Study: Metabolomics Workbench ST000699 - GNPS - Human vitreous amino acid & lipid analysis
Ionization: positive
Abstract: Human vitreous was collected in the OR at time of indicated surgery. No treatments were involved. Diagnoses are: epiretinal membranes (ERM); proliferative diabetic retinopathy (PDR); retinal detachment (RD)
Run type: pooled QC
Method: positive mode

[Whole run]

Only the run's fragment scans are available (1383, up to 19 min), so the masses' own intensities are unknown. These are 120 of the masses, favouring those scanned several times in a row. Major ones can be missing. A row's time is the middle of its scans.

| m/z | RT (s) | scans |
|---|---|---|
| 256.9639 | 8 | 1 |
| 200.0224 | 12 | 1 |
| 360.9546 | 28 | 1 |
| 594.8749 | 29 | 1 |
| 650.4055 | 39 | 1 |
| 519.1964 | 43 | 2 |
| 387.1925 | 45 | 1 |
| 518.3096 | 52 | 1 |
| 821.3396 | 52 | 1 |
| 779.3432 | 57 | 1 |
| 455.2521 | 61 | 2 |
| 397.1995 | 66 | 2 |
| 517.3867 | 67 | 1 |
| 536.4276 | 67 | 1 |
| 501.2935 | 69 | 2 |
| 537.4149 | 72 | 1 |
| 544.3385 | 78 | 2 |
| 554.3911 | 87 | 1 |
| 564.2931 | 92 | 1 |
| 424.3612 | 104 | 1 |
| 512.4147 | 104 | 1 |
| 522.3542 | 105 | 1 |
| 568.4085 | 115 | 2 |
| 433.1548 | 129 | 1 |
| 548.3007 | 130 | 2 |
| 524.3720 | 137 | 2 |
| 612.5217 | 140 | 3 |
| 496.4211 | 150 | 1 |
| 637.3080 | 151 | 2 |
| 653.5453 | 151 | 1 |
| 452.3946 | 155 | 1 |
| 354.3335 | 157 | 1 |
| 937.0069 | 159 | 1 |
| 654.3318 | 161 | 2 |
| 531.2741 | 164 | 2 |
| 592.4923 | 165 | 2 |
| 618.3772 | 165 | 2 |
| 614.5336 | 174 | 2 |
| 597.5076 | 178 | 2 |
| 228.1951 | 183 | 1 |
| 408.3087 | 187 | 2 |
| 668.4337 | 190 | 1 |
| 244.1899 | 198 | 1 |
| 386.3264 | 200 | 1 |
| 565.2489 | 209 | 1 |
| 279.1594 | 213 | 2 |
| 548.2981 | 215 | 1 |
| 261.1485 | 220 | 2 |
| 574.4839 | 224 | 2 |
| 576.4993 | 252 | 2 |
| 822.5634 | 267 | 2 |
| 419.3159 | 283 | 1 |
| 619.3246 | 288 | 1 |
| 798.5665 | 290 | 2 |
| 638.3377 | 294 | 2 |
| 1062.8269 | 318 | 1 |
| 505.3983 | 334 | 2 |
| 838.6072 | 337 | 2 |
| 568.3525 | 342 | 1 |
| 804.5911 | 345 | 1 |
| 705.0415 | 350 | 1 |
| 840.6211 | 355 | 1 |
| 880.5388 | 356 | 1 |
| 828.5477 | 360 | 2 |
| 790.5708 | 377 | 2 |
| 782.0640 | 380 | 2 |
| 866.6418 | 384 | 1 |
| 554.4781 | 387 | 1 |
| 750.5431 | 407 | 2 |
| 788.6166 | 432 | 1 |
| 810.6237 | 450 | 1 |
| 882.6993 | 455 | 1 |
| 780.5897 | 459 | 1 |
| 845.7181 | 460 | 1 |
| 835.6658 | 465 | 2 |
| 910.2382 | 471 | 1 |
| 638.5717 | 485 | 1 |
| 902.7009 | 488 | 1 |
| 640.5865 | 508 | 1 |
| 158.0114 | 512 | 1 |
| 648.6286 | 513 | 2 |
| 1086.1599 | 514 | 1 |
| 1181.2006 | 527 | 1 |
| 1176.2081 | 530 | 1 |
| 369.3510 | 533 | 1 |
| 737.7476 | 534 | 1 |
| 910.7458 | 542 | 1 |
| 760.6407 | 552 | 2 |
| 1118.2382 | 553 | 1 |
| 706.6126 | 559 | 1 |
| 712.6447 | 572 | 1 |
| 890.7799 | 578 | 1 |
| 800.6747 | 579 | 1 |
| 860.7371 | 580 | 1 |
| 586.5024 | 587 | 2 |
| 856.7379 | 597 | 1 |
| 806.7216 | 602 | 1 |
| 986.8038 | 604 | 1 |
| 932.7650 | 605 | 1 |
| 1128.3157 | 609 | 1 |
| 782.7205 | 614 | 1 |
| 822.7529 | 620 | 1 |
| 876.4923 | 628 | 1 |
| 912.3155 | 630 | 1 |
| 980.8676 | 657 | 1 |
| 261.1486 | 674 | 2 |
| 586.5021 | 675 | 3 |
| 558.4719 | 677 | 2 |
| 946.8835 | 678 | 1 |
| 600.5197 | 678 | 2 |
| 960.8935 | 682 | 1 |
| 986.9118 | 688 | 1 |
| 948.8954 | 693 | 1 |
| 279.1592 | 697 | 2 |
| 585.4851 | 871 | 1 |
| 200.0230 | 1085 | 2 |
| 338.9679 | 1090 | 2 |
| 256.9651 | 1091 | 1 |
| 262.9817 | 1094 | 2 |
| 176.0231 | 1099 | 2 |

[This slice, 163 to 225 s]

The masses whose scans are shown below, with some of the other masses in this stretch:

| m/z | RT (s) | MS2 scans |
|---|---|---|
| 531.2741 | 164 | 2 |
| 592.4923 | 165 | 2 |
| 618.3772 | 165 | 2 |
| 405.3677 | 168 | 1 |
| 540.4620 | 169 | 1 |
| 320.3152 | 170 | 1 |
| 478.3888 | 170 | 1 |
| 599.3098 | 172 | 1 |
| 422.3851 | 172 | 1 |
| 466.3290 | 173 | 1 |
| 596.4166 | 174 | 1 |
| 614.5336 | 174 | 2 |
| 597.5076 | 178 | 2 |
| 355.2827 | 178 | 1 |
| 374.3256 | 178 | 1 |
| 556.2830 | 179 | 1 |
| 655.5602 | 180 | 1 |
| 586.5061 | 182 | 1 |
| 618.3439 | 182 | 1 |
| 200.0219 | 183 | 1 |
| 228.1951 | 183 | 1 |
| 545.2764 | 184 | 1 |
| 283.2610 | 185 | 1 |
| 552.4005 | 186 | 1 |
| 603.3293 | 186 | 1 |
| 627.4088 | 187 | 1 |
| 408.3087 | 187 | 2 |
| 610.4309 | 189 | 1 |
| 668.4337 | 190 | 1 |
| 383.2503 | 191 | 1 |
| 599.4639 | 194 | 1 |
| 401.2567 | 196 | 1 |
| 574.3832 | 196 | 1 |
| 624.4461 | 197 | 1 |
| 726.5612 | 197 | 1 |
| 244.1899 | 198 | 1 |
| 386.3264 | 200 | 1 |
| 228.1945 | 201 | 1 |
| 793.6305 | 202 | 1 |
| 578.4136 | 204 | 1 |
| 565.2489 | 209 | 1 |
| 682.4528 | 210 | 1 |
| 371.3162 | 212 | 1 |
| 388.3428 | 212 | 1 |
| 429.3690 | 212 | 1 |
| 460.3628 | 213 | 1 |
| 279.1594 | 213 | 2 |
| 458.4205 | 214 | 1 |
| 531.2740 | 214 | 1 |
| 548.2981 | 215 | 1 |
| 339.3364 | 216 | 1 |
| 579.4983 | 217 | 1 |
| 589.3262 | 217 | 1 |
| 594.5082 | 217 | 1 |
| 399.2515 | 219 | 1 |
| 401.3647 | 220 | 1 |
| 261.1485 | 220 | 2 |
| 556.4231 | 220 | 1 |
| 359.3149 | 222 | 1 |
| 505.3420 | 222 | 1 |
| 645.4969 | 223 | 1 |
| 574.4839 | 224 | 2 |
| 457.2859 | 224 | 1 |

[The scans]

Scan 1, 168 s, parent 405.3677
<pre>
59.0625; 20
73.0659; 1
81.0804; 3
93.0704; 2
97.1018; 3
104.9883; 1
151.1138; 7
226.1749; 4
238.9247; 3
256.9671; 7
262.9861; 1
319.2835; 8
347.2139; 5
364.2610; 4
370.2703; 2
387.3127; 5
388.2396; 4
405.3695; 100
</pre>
Ion formula C22H49N2O4+; adduct and structure open. Another ion of the same compound would help confirm this.

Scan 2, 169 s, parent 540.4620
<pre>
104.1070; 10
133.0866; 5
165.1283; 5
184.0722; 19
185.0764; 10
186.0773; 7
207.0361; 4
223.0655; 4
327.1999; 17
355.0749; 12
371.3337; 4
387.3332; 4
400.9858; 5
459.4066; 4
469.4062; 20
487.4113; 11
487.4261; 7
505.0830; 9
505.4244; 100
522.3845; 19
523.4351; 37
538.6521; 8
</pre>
Tentative composition C32H62NO5+.
Annotated peaks:
m/z 104.1070 C5H14NO+
m/z 165.1283 C11H17O+
m/z 186.0773 C8H12NO4+
m/z 459.4066 C27H55O5+ (loss of C5H7N)
m/z 469.4062 C32H53O2+
m/z 505.4244 C32H57O4+ (loss of H2O + NH3)
m/z 523.4351 C32H59O5+ (loss of NH3)

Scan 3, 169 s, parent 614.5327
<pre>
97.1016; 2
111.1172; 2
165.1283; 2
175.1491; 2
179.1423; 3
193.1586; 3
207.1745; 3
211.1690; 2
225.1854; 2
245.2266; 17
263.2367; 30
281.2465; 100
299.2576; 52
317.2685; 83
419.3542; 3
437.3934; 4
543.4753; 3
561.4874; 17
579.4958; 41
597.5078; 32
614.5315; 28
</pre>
Ion formula C36H72NO6+; adduct and structure open.
Annotated peaks:
m/z 245.2266 C18H29+
m/z 263.2367 C18H31O+
m/z 281.2465 C18H33O2+
m/z 299.2576 C18H35O3+
m/z 317.2685 C18H37O4+
m/z 561.4874 C36H65O4+ (loss of 2 H2O + NH3)
m/z 579.4958 C36H67O5+ (loss of H2O + NH3)
m/z 597.5078 C36H69O6+ (loss of NH3)
m/z 614.5315 C36H72NO6+ precursor

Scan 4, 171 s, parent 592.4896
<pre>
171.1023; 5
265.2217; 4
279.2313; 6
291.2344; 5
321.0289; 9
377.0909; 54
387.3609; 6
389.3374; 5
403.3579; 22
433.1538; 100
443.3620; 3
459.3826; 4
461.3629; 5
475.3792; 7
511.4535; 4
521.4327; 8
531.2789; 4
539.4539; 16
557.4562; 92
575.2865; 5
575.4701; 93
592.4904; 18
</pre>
C36H66NO5+; most likely C36H62O5 as [M+NH4]+. No structure assigned.
Annotated peaks:
m/z 171.1023 C9H15O3+
m/z 279.2313 C18H31O2+
m/z 387.3609 C27H47O+
m/z 403.3579 C27H47O2+ (loss of C9H19NO3)
m/z 459.3826 C30H51O3+ (loss of C6H15NO2)
m/z 461.3629 C29H49O4+ (loss of C7H17NO)
m/z 475.3792 C30H51O4+ (loss of C6H15NO)
m/z 521.4327 C36H57O2+
m/z 557.4562 C36H61O4+ (loss of H2O + NH3)
m/z 575.4701 C36H63O5+ (loss of NH3)
m/z 592.4904 C36H66NO5+ precursor

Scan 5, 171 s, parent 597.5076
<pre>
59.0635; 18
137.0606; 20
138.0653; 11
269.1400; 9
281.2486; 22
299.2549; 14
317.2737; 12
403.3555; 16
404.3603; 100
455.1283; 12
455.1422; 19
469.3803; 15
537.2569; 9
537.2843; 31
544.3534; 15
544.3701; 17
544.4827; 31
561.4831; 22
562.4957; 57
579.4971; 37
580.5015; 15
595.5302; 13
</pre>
Ion formula C36H69O6+; adduct and structure open. Another ion of the same compound would help confirm this.

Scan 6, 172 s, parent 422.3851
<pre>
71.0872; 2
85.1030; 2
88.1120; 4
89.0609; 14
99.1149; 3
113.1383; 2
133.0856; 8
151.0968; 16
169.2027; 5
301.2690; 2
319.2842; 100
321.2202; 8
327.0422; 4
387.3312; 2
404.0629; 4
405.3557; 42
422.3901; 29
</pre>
C23H52NO5+; most likely C23H48O5 as [M+NH4]+. No structure assigned.
Annotated peaks:
m/z 151.0968 C6H15O4+
m/z 319.2842 C18H39O4+ (loss of C5H13NO)
m/z 405.3557 C23H49O5+ (loss of NH3)

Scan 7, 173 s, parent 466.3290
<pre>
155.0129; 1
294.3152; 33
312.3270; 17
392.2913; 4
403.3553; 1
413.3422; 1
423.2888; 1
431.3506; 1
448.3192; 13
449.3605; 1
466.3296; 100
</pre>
C23H49NO6P+; most likely C23H48NO6P as [M+H]+. No structure assigned. Likely class: Glycerophospholipids.
Annotated peaks:
m/z 294.3152 C20H40N+ (loss of C3H9O6P)
m/z 312.3270 C20H42NO+ (loss of C3H7O5P)
m/z 392.2913 C20H43NO4P+ (loss of C3H6O2)
m/z 448.3192 C23H47NO5P+ (loss of H2O)
m/z 466.3296 C23H49NO6P+ precursor

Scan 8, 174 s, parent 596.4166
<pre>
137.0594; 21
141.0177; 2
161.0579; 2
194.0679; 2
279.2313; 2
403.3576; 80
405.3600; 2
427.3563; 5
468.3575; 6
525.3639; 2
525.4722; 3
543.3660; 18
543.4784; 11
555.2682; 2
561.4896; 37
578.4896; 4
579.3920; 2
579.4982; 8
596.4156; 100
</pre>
C33H58NO8+; most likely C33H54O8 as [M+NH4]+. No structure assigned.
Annotated peaks:
m/z 137.0594 C8H9O2+
m/z 403.3576 C27H47O2+ (loss of C6H11NO6)
m/z 427.3563 C29H47O2+ (loss of C4H11NO6)
m/z 543.3660 C33H51O6+ (loss of 2 H2O + NH3)
m/z 596.4156 C33H58NO8+ precursor

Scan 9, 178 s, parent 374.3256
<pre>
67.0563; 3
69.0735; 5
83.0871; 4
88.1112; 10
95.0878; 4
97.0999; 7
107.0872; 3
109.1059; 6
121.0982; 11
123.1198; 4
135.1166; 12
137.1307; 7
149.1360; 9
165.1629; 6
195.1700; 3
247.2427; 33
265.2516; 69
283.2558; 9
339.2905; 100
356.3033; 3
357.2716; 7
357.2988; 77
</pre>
Probably MG 18:1, C21H40O4, as [M+NH4]+.
Annotated peaks:
m/z 135.1166 C10H15+
m/z 165.1629 C12H21+
m/z 247.2427 C18H31+
m/z 265.2516 C18H33O+
m/z 339.2905 C21H39O3+ (loss of H2O + NH3)
m/z 357.2988 C21H41O4+ (loss of NH3)

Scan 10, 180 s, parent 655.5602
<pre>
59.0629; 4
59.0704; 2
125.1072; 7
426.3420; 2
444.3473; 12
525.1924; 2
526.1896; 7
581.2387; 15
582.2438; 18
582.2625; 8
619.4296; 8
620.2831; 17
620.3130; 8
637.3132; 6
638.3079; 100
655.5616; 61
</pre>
Ion formula C38H75N2O6+; adduct and structure open. Another ion of the same compound would help confirm this. Much of the strong signal is not assigned to this ion.

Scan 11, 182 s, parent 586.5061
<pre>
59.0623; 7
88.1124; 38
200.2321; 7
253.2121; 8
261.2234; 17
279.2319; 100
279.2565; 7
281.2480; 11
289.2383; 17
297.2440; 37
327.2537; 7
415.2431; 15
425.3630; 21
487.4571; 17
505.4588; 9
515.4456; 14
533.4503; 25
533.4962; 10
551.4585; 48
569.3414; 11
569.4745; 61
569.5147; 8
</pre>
Precursor ion composition C34H68NO6+; no structure assigned.
Annotated peaks:
m/z 88.1124 C5H14N+
m/z 261.2234 C18H29O+
m/z 279.2319 C18H31O2+
m/z 281.2480 C18H33O2+
m/z 289.2383 C16H33O4+
m/z 297.2440 C18H33O3+
m/z 327.2537 C19H35O4+
m/z 425.3630 C26H49O4+ (loss of C8H19NO2)
m/z 505.4588 C33H61O3+
m/z 515.4456 C34H59O3+
m/z 569.4745 C34H65O6+ (loss of NH3)

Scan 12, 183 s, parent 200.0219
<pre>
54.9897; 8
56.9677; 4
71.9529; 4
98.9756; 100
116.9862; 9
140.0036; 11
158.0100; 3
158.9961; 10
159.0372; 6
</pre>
Probably not a sample metabolite as such: calcium adduct ion, CaC6H10NO4+.

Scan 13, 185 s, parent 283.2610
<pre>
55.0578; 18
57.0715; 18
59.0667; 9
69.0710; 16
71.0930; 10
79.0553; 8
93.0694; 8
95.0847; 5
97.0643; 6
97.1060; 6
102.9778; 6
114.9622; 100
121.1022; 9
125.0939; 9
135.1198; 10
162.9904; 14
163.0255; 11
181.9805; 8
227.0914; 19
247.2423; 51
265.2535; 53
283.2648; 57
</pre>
Tentative composition C18H35O2+. This scan alone may not settle the call.

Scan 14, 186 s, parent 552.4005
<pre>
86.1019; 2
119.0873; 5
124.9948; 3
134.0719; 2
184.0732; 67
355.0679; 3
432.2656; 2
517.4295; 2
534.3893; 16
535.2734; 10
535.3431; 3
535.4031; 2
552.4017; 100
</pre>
C28H59NO7P+; most likely C28H58NO7P as [M+H]+. No structure assigned.
Annotated peaks:
m/z 184.0732 C5H15NO4P+
m/z 534.3893 C28H57NO6P+ (loss of H2O)
m/z 552.4017 C28H59NO7P+ precursor

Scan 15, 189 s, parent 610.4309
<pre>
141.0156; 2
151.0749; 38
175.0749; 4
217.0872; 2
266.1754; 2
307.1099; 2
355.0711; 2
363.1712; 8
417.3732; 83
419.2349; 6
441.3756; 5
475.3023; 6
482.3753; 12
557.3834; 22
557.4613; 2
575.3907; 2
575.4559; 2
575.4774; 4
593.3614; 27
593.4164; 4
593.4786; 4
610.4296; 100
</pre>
C34H60NO8+; most likely C34H56O8 as [M+NH4]+. No structure assigned. Likely class: Prenol lipids.
Candidates for C34H56O8 [M+NH4]+, with the chance of each:
Cc1c(OC2OC(C(=O)O)C(O)C(O)C2O)cc2c(c1C)OC(C)(CCCC(C)CCCC(C)CCCC(C)C)CC2 (in silico), p=17%
other, p=83%
Annotated peaks:
m/z 151.0749 C9H11O2+
m/z 175.0749 C11H11O2+
m/z 417.3732 C28H49O2+ (loss of C6H11NO6)
m/z 441.3756 C30H49O2+ (loss of C4H11NO6)
m/z 482.3753 C32H50O3+•
m/z 557.3834 C34H53O6+ (loss of 2 H2O + NH3)
m/z 610.4296 C34H60NO8+ precursor

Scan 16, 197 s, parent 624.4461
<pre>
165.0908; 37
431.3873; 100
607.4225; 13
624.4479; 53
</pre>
C35H62NO8+; most likely C35H58O8 as [M+NH4]+. No structure assigned. Likely class: Prenol lipids.
Candidates for C35H58O8 [M+NH4]+, with the chance of each:
Cc1c(C)c2c(c(C)c1OC1OC(C(=O)O)C(O)C(O)C1O)CCC(C)(CCCC(C)CCCC(C)CCCC(C)C)O2 (in silico), p=23%
other, p=77%
Annotated peaks:
m/z 165.0908 C10H13O2+
m/z 431.3873 C29H51O2+ (loss of C6H11NO6)
m/z 607.4225 C35H59O8+ (loss of NH3)
m/z 624.4479 C35H62NO8+ precursor

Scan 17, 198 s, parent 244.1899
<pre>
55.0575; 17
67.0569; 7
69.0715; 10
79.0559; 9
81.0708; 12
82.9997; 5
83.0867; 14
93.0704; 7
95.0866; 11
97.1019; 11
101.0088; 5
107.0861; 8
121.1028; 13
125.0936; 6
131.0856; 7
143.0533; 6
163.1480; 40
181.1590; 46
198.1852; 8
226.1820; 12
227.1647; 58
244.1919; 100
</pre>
Level 3: related to the [M+H]+ ion of Brassylic acid, O=C(O)CCCCCCCCCCCC(=O)O, with +HN -O (-0.9840 Da). 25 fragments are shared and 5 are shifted. That gives C13H25NO3 ([M+H]+). The scaffold is a hypothesis.
Annotated peaks:
m/z 81.0708 C6H9+ (loss of C7H17NO3)
m/z 83.0867 C6H11+ (loss of C7H15NO3)
m/z 93.0704 C7H9+
m/z 95.0866 C7H11+ (loss of C6H15NO3)
m/z 97.1019 C7H13+ (loss of C6H13NO3)
m/z 107.0861 C8H11+
m/z 131.0856 C10H11+
m/z 163.1480 C12H19+
m/z 181.1590 C12H21O+ (loss of CH5NO2)
m/z 198.1852 C12H24NO+ (loss of CH2O2)
m/z 226.1820 C13H24NO2+ (loss of H2O)
m/z 227.1647 C13H23O3+ (loss of NH3)
m/z 244.1919 C13H26NO3+ precursor

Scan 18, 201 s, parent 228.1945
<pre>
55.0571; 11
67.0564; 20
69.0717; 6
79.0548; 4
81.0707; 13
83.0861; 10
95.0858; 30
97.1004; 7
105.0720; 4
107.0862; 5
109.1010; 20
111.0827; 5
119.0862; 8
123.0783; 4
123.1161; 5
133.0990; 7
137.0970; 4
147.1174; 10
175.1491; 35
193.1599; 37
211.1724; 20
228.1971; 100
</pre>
Ion formula C13H26NO2+; adduct and structure open.
Annotated peaks:
m/z 79.0548 C6H7+
m/z 81.0707 C6H9+ (loss of C7H17NO2)
m/z 83.0861 C6H11+ (loss of C7H15NO2)
m/z 95.0858 C7H11+ (loss of C6H15NO2)
m/z 97.1004 C7H13+ (loss of C6H13NO2)
m/z 107.0862 C8H11+
m/z 109.1010 C8H13+ (loss of C5H13NO2)
m/z 119.0862 C9H11+
m/z 123.1161 C9H15+ (loss of C4H11NO2)
m/z 147.1174 C11H15+
m/z 175.1491 C13H19+ (loss of 2 H2O + NH3)
m/z 193.1599 C13H21O+ (loss of H2O + NH3)
m/z 228.1971 C13H26NO2+ precursor

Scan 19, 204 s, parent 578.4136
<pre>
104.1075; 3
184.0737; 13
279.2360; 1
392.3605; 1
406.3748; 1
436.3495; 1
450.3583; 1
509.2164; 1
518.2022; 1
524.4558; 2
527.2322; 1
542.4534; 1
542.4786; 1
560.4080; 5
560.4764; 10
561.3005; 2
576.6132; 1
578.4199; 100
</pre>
C30H61NO7P+; most likely C30H60NO7P as [M+H]+. No structure assigned.
Annotated peaks:
m/z 104.1075 C5H14NO+
m/z 184.0737 C5H15NO4P+
m/z 450.3583 C27H48NO4+
m/z 560.4080 C30H59NO6P+ (loss of H2O)
m/z 578.4199 C30H61NO7P+ precursor

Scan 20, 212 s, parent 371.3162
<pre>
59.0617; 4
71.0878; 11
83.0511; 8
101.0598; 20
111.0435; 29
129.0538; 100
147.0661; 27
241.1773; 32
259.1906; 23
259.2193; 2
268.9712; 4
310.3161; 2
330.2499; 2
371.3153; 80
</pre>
Ion formula C22H43O4+; adduct and structure open.
Annotated peaks:
m/z 101.0598 C5H9O2+
m/z 111.0435 C6H7O2+
m/z 129.0538 C6H9O3+
m/z 147.0661 C6H11O4+
m/z 259.1906 C14H27O4+ (loss of C8H16)
m/z 371.3153 C22H43O4+ precursor

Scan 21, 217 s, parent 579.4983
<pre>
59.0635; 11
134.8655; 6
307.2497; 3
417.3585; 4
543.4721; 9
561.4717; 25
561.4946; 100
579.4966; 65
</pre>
Tentative composition C36H67O5+. This scan alone may not settle the call.

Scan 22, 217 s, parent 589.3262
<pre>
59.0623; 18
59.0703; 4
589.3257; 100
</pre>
Tentative composition C35H45N2O6+. Another ion of the same compound would help confirm this.

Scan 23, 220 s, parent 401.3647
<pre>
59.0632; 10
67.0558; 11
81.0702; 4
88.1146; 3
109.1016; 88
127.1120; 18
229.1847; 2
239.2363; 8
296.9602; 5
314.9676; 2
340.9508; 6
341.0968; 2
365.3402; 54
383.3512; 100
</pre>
C24H49O4+; most likely C24H48O4 as [M+H]+. No structure assigned.
Annotated peaks:
m/z 81.0702 C6H9+
m/z 109.1016 C8H13+
m/z 127.1120 C8H15O+
m/z 239.2363 C16H31O+ (loss of C8H18O3)
m/z 365.3402 C24H45O2+ (loss of 2 H2O)
m/z 383.3512 C24H47O3+ (loss of H2O)

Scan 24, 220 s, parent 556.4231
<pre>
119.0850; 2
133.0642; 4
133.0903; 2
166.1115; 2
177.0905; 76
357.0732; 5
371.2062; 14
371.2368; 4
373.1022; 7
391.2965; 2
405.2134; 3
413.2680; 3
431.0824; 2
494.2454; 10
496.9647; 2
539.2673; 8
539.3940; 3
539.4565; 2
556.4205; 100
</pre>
Candidate ion formulas, none certain: C31H58NO7+, score 0.15.

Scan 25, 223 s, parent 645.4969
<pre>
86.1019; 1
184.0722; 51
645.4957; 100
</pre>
Probably SM 30:2;O2, C35H69N2O6P, as [M+H]+.
Annotated peaks:
m/z 184.0722 C5H15NO4P+
m/z 645.4957 C35H70N2O6P+ precursor

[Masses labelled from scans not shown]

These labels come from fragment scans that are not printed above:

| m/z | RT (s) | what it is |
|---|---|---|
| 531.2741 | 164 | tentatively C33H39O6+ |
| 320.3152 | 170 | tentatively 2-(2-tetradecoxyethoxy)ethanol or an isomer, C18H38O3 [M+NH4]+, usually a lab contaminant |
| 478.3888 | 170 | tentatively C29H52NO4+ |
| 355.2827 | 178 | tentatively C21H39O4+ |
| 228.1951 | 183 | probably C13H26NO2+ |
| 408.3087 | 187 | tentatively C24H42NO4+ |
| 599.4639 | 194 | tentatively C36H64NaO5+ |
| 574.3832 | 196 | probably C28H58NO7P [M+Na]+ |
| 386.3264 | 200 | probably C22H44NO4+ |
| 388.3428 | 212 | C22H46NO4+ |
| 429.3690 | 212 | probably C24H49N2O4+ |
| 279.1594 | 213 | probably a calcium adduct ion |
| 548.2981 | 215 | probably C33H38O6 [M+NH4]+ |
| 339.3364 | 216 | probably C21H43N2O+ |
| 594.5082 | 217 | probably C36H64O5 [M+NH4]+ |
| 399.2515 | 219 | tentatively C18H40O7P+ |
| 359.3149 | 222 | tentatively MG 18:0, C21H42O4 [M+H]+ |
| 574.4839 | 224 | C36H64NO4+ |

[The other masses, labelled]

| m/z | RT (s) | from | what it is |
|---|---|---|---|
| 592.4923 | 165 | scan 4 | probably C36H62O5 [M+NH4]+ |
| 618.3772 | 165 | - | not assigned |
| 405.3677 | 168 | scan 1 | probably C22H49N2O4+ |
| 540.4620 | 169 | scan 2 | tentatively C32H62NO5+ |
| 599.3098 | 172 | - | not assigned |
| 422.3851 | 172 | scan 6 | probably C23H48O5 [M+NH4]+ |
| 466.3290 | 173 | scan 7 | probably C23H48NO6P [M+H]+ |
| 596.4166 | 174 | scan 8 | probably C33H54O8 [M+NH4]+ |
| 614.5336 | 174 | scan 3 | C36H72NO6+ |
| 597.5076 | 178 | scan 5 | probably C36H69O6+ |
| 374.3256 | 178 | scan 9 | likely MG 18:1, C21H40O4 [M+NH4]+ |
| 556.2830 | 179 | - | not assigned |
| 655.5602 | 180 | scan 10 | probably C38H75N2O6+ (the spectrum may be mixed) |
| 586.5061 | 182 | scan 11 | C34H68NO6+ |
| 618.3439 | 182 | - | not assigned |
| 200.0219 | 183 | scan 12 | probably a calcium adduct ion |
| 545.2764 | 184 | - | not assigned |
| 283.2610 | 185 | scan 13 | tentatively C18H35O2+ |
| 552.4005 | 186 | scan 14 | probably C28H58NO7P [M+H]+ |
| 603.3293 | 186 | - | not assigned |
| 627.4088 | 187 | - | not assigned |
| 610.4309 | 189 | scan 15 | probably C34H56O8 [M+NH4]+ |
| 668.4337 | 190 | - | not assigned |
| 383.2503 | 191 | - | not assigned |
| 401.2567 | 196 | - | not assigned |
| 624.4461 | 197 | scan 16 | probably C35H58O8 [M+NH4]+ |
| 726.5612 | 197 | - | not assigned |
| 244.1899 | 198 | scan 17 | probably C13H25NO3 [M+H]+ |
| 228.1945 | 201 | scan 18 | C13H26NO2+ |
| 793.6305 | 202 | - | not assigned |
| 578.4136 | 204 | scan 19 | probably C30H60NO7P [M+H]+ |
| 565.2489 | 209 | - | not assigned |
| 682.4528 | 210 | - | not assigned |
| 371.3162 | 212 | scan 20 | C22H43O4+ |
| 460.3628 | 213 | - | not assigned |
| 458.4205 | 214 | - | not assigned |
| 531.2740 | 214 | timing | probably [M+H]+ of the molecule that gives 548.2981 (C33H38O6) |
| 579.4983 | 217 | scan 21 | tentatively C36H67O5+ |
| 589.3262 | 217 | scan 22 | tentatively C35H45N2O6+ |
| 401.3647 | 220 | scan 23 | probably C24H48O4 [M+H]+ |
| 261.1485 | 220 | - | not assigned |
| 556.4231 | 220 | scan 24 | not assigned |
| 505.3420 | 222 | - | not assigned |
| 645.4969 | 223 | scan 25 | likely SM 30:2;O2, C35H69N2O6P [M+H]+ |
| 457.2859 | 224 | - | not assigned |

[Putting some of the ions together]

- At 215 s, 2 masses probably come from one molecule, C33H38O6: 548.2981 [M+NH4]+ and 531.2740 [M+H]+.